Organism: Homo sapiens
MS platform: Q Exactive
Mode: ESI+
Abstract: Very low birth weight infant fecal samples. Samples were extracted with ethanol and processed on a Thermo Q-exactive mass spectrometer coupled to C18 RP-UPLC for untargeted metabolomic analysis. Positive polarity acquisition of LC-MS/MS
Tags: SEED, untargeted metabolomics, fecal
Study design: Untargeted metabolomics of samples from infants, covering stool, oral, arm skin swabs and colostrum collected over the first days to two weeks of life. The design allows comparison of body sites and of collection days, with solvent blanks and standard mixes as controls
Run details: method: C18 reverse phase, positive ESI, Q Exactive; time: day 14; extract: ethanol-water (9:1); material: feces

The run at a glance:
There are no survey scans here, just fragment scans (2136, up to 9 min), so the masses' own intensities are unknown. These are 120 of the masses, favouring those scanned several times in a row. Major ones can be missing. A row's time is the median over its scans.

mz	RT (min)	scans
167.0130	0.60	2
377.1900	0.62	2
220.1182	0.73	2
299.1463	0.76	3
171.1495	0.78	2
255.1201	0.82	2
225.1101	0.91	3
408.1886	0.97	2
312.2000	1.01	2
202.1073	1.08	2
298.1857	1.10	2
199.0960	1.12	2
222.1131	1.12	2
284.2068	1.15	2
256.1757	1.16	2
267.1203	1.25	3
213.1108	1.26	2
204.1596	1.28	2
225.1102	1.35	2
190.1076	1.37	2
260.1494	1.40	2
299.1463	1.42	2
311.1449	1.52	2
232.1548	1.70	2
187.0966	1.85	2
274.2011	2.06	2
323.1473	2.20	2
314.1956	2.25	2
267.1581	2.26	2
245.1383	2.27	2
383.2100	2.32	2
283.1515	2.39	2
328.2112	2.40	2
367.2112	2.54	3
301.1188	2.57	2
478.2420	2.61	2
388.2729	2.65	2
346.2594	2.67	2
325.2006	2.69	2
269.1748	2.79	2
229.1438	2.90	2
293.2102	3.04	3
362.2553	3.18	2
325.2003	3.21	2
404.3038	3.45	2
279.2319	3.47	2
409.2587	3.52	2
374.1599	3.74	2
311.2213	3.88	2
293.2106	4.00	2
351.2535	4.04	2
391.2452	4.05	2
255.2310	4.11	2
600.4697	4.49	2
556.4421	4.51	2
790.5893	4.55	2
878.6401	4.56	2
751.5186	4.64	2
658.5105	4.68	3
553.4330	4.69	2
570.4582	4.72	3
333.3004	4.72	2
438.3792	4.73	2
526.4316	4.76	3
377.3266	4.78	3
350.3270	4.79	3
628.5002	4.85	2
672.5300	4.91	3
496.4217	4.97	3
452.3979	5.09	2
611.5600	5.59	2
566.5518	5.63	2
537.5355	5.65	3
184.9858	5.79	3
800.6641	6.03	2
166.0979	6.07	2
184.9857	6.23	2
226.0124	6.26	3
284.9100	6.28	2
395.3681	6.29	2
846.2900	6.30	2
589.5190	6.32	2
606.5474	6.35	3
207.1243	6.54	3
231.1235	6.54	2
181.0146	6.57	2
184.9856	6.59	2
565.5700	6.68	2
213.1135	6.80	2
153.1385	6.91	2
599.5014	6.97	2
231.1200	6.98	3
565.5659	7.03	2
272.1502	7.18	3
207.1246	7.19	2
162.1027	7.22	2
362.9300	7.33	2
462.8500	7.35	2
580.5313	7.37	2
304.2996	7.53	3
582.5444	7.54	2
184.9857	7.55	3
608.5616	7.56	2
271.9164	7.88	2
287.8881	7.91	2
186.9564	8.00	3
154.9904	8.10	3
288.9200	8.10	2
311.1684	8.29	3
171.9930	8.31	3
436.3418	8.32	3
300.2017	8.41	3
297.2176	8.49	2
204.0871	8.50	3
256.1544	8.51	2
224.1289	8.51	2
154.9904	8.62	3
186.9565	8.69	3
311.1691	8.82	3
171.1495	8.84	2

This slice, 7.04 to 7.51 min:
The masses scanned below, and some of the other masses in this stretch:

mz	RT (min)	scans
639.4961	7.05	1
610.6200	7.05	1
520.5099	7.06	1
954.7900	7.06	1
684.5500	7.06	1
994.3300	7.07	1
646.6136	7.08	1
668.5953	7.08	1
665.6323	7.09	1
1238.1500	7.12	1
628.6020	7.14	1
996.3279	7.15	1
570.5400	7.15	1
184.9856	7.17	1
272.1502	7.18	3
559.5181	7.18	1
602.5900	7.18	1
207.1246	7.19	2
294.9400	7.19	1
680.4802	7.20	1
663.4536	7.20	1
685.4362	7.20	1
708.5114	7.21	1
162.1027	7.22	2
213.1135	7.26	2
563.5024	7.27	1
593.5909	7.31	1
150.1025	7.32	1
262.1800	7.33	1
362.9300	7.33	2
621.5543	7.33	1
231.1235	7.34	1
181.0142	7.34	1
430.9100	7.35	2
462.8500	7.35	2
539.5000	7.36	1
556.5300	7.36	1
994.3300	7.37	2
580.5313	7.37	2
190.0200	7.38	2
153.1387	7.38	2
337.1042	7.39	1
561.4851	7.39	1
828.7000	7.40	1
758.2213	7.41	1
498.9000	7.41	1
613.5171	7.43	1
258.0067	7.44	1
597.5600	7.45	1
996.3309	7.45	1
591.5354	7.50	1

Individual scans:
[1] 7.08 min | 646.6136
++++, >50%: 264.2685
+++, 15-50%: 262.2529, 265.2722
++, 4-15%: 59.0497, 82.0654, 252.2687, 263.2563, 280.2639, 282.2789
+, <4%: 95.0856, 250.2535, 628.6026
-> Level 3: Cer 42:3;O2 | C42H79NO3 | [M+H]+. Only the total of carbons and double bonds is known.
Assigned peaks: 59.0497 C3H7O+; 82.0654 C5H8N+; 252.2687 C17H34N+; 262.2529 C18H32N+; 264.2685 C18H34N+; 280.2639 C18H34NO+; 282.2789 C18H36NO+

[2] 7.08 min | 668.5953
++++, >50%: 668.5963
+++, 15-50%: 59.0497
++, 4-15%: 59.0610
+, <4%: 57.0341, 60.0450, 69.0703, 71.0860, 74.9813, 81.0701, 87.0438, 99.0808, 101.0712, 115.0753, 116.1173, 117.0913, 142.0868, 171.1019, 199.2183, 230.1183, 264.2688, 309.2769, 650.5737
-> Elutes with scan 1, and together they fit one molecule, C42H79NO3, as [M+H]+ there and [M+Na]+ here. [M+Na]+ of Cer 42:3;O2, C42H79NO3. This ion alone may not settle the call. (p = 0.92).
Assigned peaks: 57.0341 C3H5O+; 59.0497 C3H7O+; 60.0450 C2H6NO+; 69.0703 C5H9+; 71.0860 C5H11+; 81.0701 C6H9+; 87.0438 C4H7O2+; 99.0808 C6H11O+; 115.0753 C6H11O2+; 117.0913 C6H13O2+; 142.0868 C7H12NO2+; 171.1019 C9H15O3+; 264.2688 C18H34N+; 309.2769 C18H38NaO2+; 668.5963 precursor

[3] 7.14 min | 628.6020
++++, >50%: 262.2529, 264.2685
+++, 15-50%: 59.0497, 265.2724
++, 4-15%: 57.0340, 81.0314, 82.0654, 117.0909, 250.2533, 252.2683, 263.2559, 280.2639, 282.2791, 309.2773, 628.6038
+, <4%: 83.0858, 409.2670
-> Elutes with scan 1, and the two masses fit one molecule, C42H79NO3, as [M+H]+ there and [M+H-H2O]+ here. Cer 42:3;O2, C42H79NO3, [M+H-H2O]+; ceramide by its class-specific fragments. Only the total of carbons and double bonds is known.
Assigned peaks: 57.0340 C3H5O+; 59.0497 C3H7O+; 82.0654 C5H8N+; 117.0909 C6H13O2+; 250.2533 C17H32N+; 252.2683 C17H34N+; 262.2529 C18H32N+; 264.2685 C18H34N+; 280.2639 C18H34NO+; 282.2791 C18H36NO+; 309.2773 C20H37O2+; 628.6038 precursor

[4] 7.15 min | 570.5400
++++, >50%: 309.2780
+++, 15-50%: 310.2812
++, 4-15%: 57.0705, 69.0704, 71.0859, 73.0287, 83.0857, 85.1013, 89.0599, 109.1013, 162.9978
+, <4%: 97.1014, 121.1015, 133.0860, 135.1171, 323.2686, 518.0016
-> Small ions: 109.1013 C8H13+, 89.0599 C4H9O2+, 83.0857 C6H11+, 73.0287 C3H5O2+, 71.0859 C5H11+, 69.0704 C5H9+, 57.0705 C4H9+. No formula scored well. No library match.

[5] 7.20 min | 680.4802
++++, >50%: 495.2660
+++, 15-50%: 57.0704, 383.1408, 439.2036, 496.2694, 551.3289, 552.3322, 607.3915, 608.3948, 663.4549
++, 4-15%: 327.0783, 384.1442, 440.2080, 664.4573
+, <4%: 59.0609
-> [M+NH4]+ of C42H63O4P, probably Tris(2,4-di-tert-butylphenyl)phosphate, CC(C)(C)c1ccc(OP(=O)(Oc2ccc(C(C)(C)C)cc2C(C)(C)C)Oc2ccc(C(C)(C)C)cc2C(C)(C)C)c(C(C)(C)C)c1. (p = 0.86). Likely class: Organic phosphoric acids and derivatives.
Assigned peaks: 57.0704 C4H9+ from *C(C)(C)C; 327.0783 C18H16O4P+; 383.1408 C22H24O4P+; 439.2036 C26H32O4P+; 495.2660 C30H40O4P+; 551.3289 C34H48O4P+; 607.3915 C38H56O4P+ (loss of C4H11N); 663.4549 C42H64O4P+ (loss of NH3)
Possible structures for C42H63O4P [M+NH4]+ (probability): Tris(2,4-di-tert-butylphenyl)phosphate, CC(C)(C)c1ccc(OP(=O)(Oc2ccc(C(C)(C)C)cc2C(C)(C)C)Oc2ccc(C(C)(C)C)cc2C(C)(C)C)c(C(C)(C)C)c1 86%; something else 14%

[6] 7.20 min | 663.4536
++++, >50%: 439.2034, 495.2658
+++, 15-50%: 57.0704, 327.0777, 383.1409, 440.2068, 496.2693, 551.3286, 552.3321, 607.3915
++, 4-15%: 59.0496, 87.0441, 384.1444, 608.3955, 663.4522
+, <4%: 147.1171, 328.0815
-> Appears at about the same time as scan 5, and together they fit one molecule, C42H63O4P, as [M+NH4]+ there and [M+H]+ here. Neutral formula C42H63O4P ([M+H]+); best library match Tris(2,4-di-tert-butylphenyl)phosphate, SMILES CC(C)(C)c1ccc(OP(=O)(Oc2ccc(C(C)(C)C)cc2C(C)(C)C)Oc2ccc(C(C)(C)C)cc2C(C)(C)C)c(C(C)(C)C)c1. Belongs to Organic acids and derivatives / Organic phosphoric acids and derivatives.
Assigned peaks: 327.0777 C18H16O4P+; 383.1409 C22H24O4P+; 439.2034 C26H32O4P+; 495.2658 C30H40O4P+; 551.3286 C34H48O4P+; 607.3915 C38H56O4P+ (loss of C4H8); 663.4522 precursor

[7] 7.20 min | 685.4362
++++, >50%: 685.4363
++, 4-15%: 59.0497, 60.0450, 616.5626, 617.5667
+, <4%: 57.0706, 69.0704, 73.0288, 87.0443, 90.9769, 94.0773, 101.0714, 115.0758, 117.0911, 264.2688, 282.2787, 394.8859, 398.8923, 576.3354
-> Elutes with scan 5, and together they fit one molecule, C42H63O4P, as [M+NH4]+ there and [M+Na]+ here. So this ion is probably C42H63NaO4P+.

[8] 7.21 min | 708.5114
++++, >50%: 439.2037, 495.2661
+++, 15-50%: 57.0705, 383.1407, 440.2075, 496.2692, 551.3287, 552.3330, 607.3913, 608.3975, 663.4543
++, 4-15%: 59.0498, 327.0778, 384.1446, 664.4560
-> Precursor loses C2H7N to 663.4543. Small ions: 57.0705 C4H9+. No formula scored well. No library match.

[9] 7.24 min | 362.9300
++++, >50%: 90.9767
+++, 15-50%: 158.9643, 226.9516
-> Likely salt cluster ion. (p = 0.97)

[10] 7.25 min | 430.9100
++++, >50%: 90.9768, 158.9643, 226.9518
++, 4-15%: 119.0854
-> Likely salt cluster ion. (p = 0.80)

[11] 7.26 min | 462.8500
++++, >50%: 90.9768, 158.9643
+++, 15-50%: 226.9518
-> Probably not a sample metabolite as such: salt cluster ion, C4H8O10Cl2Na6K+. (p = 0.87)

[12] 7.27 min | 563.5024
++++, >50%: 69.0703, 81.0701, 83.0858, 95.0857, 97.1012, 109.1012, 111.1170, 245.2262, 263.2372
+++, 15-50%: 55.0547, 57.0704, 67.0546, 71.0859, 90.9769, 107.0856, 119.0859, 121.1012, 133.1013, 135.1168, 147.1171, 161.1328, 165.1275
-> Ion formula C36H67O4+; adduct and structure open. (p = 0.97).
Assigned peaks: 55.0547 C4H7+; 57.0704 C4H9+; 67.0546 C5H7+; 69.0703 C5H9+; 71.0859 C5H11+; 81.0701 C6H9+; 83.0858 C6H11+; 95.0857 C7H11+; 97.1012 C7H13+; 107.0856 C8H11+; 109.1012 C8H13+; 111.1170 C8H15+; 119.0859 C9H11+; 121.1012 C9H13+; 133.1013 C10H13+; 135.1168 C10H15+; 147.1171 C11H15+; 161.1328 C12H17+; 165.1275 C11H17O+; 245.2262 C18H29+; 263.2372 C18H31O+

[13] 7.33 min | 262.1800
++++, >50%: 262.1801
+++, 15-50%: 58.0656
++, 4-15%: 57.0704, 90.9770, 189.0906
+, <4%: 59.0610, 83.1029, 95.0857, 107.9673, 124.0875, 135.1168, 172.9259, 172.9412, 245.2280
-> Best ion formula, uncertain: C16H24NO2+. (p = 0.64).
Assigned peaks: 57.0704 C4H9+; 58.0656 C3H8N+; 95.0857 C7H11+; 135.1168 C10H15+; 189.0906 C12H13O2+ (loss of C4H11N); 262.1801 precursor
Possible structures for C16H23NO2 [M+H]+ (probability): (2,2,6,6-tetramethylpiperidin-4-yl) benzoate, CC1(C)CC(OC(=O)c2ccccc2)CC(C)(C)N1 14%; something else 86%

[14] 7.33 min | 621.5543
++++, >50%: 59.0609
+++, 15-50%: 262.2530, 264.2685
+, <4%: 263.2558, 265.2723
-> Best ion formula, uncertain: C38H73N2O4+. This ion alone may not settle the call. (p = 0.62).
Assigned peaks: 59.0609 C2H7N2+; 262.2530 C18H32N+; 264.2685 C18H34N+

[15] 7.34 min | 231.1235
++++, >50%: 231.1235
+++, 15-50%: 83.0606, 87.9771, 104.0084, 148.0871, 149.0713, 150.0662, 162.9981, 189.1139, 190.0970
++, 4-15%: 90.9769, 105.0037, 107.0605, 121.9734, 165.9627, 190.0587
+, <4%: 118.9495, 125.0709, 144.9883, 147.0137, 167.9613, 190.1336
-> Best ion formula, uncertain: C12H15N4O+. The call may need more than this one scan. (p = 0.81).
Assigned peaks: 83.0606 C4H7N2+; 107.0605 C6H7N2+; 125.0709 C6H9N2O+; 148.0871 C8H10N3+ (loss of C4H5NO); 149.0713 C8H9N2O+ (loss of C4H6N2); 150.0662 C7H8N3O+ (loss of C5H7N); 189.1139 C10H13N4+ (loss of C2H2O); 190.0970 C10H12N3O+ (loss of C2H3N); 231.1235 precursor

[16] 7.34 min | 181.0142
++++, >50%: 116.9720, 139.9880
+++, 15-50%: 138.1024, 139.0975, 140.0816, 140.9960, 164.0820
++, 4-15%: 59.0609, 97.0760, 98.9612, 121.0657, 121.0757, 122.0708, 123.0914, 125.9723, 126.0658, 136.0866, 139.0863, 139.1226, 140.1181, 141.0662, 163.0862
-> Probably not a sample metabolite as such: nickel adduct ion, NiC6H9N3+. (p = 0.54)

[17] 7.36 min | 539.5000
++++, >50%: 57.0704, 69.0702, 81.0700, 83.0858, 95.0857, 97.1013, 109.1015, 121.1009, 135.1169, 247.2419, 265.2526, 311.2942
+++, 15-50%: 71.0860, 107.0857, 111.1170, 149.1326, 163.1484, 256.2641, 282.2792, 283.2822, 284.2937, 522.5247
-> Best ion formula, uncertain: C34H67O4+. (p = 0.87). Likely class: Fatty Acyls.
Assigned peaks: 57.0704 C4H9+; 69.0702 C5H9+; 71.0860 C5H11+; 81.0700 C6H9+; 83.0858 C6H11+; 95.0857 C7H11+; 97.1013 C7H13+; 107.0857 C8H11+; 109.1015 C8H13+; 111.1170 C8H15+; 121.1009 C9H13+; 135.1169 C10H15+; 149.1326 C11H17+; 163.1484 C12H19+; 247.2419 C18H31+; 265.2526 C18H33O+; 311.2942 C20H39O2+

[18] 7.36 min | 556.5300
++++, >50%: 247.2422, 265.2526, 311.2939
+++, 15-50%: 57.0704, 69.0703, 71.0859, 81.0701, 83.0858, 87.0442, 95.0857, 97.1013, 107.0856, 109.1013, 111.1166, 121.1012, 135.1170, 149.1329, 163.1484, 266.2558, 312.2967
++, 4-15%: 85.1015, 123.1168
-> Best ion formula, uncertain: C34H70NO4+. This ion alone may not settle the call. (p = 0.81).
Assigned peaks: 57.0704 C4H9+; 69.0703 C5H9+; 71.0859 C5H11+; 81.0701 C6H9+; 83.0858 C6H11+; 85.1015 C6H13+; 87.0442 C4H7O2+; 95.0857 C7H11+; 97.1013 C7H13+; 107.0856 C8H11+; 109.1013 C8H13+; 111.1166 C8H15+; 121.1012 C9H13+; 123.1168 C9H15+; 135.1170 C10H15+; 149.1329 C11H17+; 163.1484 C12H19+; 247.2422 C18H31+; 265.2526 C18H33O+; 311.2939 C20H39O2+

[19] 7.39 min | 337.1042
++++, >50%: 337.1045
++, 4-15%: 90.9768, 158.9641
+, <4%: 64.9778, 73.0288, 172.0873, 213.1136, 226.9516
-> Ion formula C18H18NaO5+; adduct and structure open. This ion alone may not settle the call.

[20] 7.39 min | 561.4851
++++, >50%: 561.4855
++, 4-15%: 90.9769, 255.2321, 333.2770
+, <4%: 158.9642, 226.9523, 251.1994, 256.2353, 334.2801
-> [M+Na]+ of C34H66O4; a weak lead is 1-O-ethyl 25-O-heptyl pentacosanedioate, CCCCCCCOC(=O)CCCCCCCCCCCCCCCCCCCCCCCC(=O)OCC or something close to it. This ion alone may not settle the call. (p = 0.51).
Assigned peaks: 255.2321 C16H31O2+; 333.2770 C20H38NaO2+; 561.4855 precursor

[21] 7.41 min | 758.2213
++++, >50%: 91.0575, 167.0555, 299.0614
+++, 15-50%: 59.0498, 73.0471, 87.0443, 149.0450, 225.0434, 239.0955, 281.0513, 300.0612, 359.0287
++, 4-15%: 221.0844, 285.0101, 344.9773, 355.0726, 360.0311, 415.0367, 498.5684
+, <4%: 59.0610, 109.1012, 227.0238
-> Small ions: 87.0443 C4H7O2+, 59.0498 C3H7O+. No formula scored well. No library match.

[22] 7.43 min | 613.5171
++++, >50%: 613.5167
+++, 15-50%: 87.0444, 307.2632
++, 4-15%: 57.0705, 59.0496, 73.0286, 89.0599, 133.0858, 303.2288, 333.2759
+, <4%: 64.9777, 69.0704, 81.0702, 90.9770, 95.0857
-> Ion formula C38H70NaO4+; adduct and structure open. This ion alone may not settle the call. (p = 0.96).
Assigned peaks: 57.0705 C4H9+; 59.0496 C3H7O+; 69.0704 C5H9+; 73.0286 C3H5O2+; 81.0702 C6H9+; 87.0444 C4H7O2+; 95.0857 C7H11+; 303.2288 C18H32NaO2+; 307.2632 C20H35O2+; 333.2759 C20H38NaO2+; 613.5167 precursor

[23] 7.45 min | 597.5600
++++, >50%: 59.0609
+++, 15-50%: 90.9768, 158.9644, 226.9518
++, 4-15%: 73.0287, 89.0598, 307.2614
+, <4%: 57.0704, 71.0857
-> Small ions: 89.0598 C4H9O2+, 73.0287 C3H5O2+, 59.0609 C2H7N2+. No formula scored well. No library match.

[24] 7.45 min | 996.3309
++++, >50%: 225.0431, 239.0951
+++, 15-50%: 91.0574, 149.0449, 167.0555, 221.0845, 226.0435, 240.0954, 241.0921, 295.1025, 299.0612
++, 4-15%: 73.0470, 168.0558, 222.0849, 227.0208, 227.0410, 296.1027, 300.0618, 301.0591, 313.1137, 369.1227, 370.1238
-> Likely siloxane background ion. (p = 0.95)

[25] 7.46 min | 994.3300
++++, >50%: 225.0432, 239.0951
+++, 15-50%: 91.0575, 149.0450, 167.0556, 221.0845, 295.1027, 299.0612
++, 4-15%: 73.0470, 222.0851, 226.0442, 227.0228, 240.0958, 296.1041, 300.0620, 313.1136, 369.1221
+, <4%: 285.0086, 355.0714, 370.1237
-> Likely siloxane background ion. (p = 0.95)

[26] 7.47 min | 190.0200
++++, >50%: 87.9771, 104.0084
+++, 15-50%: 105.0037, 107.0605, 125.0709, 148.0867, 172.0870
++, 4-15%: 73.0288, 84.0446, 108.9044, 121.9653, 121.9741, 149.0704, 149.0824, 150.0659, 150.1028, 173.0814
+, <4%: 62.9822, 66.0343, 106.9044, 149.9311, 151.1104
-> No formula scored well. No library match.

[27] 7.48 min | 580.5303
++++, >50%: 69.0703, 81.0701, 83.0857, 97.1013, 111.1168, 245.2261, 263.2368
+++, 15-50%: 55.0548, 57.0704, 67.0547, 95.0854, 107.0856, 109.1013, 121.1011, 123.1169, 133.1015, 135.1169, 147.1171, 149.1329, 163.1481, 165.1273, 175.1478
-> Likely formula C36H66O4 ([M+NH4]+, ion C36H70NO4+). (p = 0.72). Likely class: Fatty Acyls.
Assigned peaks: 55.0548 C4H7+; 57.0704 C4H9+; 67.0547 C5H7+; 69.0703 C5H9+; 81.0701 C6H9+; 83.0857 C6H11+; 95.0854 C7H11+; 97.1013 C7H13+; 107.0856 C8H11+; 109.1013 C8H13+; 111.1168 C8H15+; 121.1011 C9H13+; 123.1169 C9H15+; 133.1015 C10H13+; 135.1169 C10H15+; 147.1171 C11H15+; 149.1329 C11H17+; 163.1481 C12H19+; 165.1273 C11H17O+; 175.1478 C13H19+; 245.2261 C18H29+; 263.2368 C18H31O+
Possible structures for C36H66O4 [M+NH4]+ (probability): Ricinoleic acid-C18:1, CCCCCCCCC=CCCCCCCCC(=O)OC(CC=CCCCCCCCC(=O)O)CCCCCC 8%; FAHFA 36:2, CCCCCCCCC=CCCCCCCCC(=O)OC(C=CCCCCCCCC)CCCCCCC(=O)O 4%; something else 88%

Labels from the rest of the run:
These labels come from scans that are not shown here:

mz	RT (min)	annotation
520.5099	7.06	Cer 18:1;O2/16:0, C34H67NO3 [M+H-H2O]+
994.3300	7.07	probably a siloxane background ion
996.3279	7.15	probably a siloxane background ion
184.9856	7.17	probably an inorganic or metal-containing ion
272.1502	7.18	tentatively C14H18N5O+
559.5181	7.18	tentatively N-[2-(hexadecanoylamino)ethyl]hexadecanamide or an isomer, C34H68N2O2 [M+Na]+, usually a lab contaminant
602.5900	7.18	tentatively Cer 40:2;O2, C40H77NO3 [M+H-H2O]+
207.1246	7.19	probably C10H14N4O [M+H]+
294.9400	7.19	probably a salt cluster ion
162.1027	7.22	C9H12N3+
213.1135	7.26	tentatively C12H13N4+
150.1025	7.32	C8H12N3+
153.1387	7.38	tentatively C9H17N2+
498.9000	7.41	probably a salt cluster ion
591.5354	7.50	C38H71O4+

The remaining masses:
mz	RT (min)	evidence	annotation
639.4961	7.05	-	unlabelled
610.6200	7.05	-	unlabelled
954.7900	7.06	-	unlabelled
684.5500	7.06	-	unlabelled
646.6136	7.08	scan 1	Cer 42:3;O2, C42H79NO3 [M+H]+
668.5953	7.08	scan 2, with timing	probably [M+Na]+ of the molecule that gives 646.6136 (Cer 42:3;O2)
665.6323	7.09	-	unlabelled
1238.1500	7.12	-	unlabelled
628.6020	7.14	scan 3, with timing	probably [M+H-H2O]+ of the molecule that gives 646.6136 (Cer 42:3;O2)
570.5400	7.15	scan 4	unlabelled
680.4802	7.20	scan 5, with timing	probably [M+NH4]+ of the molecule that gives 663.4536 (putatively Tris(2,4-di-tert-butylphenyl)phosphate), usually a lab contaminant
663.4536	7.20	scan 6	putatively Tris(2,4-di-tert-butylphenyl)phosphate, C42H63O4P [M+H]+, usually a lab contaminant
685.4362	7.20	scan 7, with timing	probably [M+Na]+ of the molecule that gives 663.4536 (putatively Tris(2,4-di-tert-butylphenyl)phosphate), usually a lab contaminant
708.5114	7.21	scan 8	unlabelled
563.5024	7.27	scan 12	C36H67O4+
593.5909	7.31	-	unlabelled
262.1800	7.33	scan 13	tentatively C16H24NO2+
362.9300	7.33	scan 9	probably a salt cluster ion
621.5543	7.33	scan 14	tentatively C38H73N2O4+
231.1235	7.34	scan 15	tentatively C12H15N4O+
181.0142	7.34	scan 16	probably a nickel adduct ion
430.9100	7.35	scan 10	probably a salt cluster ion
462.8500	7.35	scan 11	probably a salt cluster ion
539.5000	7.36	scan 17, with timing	probably [M+H]+ of the molecule that gives 561.4851 (tentatively 1-O-ethyl 25-O-heptyl pentacosanedioate or an isomer)
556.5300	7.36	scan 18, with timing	probably [M+NH4]+ of the molecule that gives 561.4851 (tentatively 1-O-ethyl 25-O-heptyl pentacosanedioate or an isomer)
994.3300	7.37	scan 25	probably a siloxane background ion
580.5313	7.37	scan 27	probably C36H66O4 [M+NH4]+
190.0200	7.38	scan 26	unlabelled
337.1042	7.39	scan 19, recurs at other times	probably C18H18NaO5+ (perhaps background, or a peak's tail)
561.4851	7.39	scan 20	tentatively 1-O-ethyl 25-O-heptyl pentacosanedioate or an isomer, C34H66O4 [M+Na]+
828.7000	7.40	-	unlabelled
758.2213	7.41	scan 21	unlabelled
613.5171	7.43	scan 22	probably C38H70NaO4+
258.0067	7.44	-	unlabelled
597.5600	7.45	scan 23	unlabelled
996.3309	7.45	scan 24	probably a siloxane background ion

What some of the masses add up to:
- At 7.08 min, 3 masses probably come from one molecule, Cer 42:3;O2 (C42H79NO3): 646.6136 [M+H]+, 668.5953 [M+Na]+ and 628.6020 [M+H-H2O]+.
- At 7.20 min, 3 masses probably come from one molecule, putatively Tris(2,4-di-tert-butylphenyl)phosphate (C42H63O4P), usually a lab contaminant: 663.4536 [M+H]+, 685.4362 [M+Na]+ and 680.4802 [M+NH4]+.
- At 7.39 min, 3 masses probably come from one molecule, tentatively 1-O-ethyl 25-O-heptyl pentacosanedioate or an isomer (C34H66O4): 561.4851 [M+Na]+, 539.5000 [M+H]+ and 556.5300 [M+NH4]+.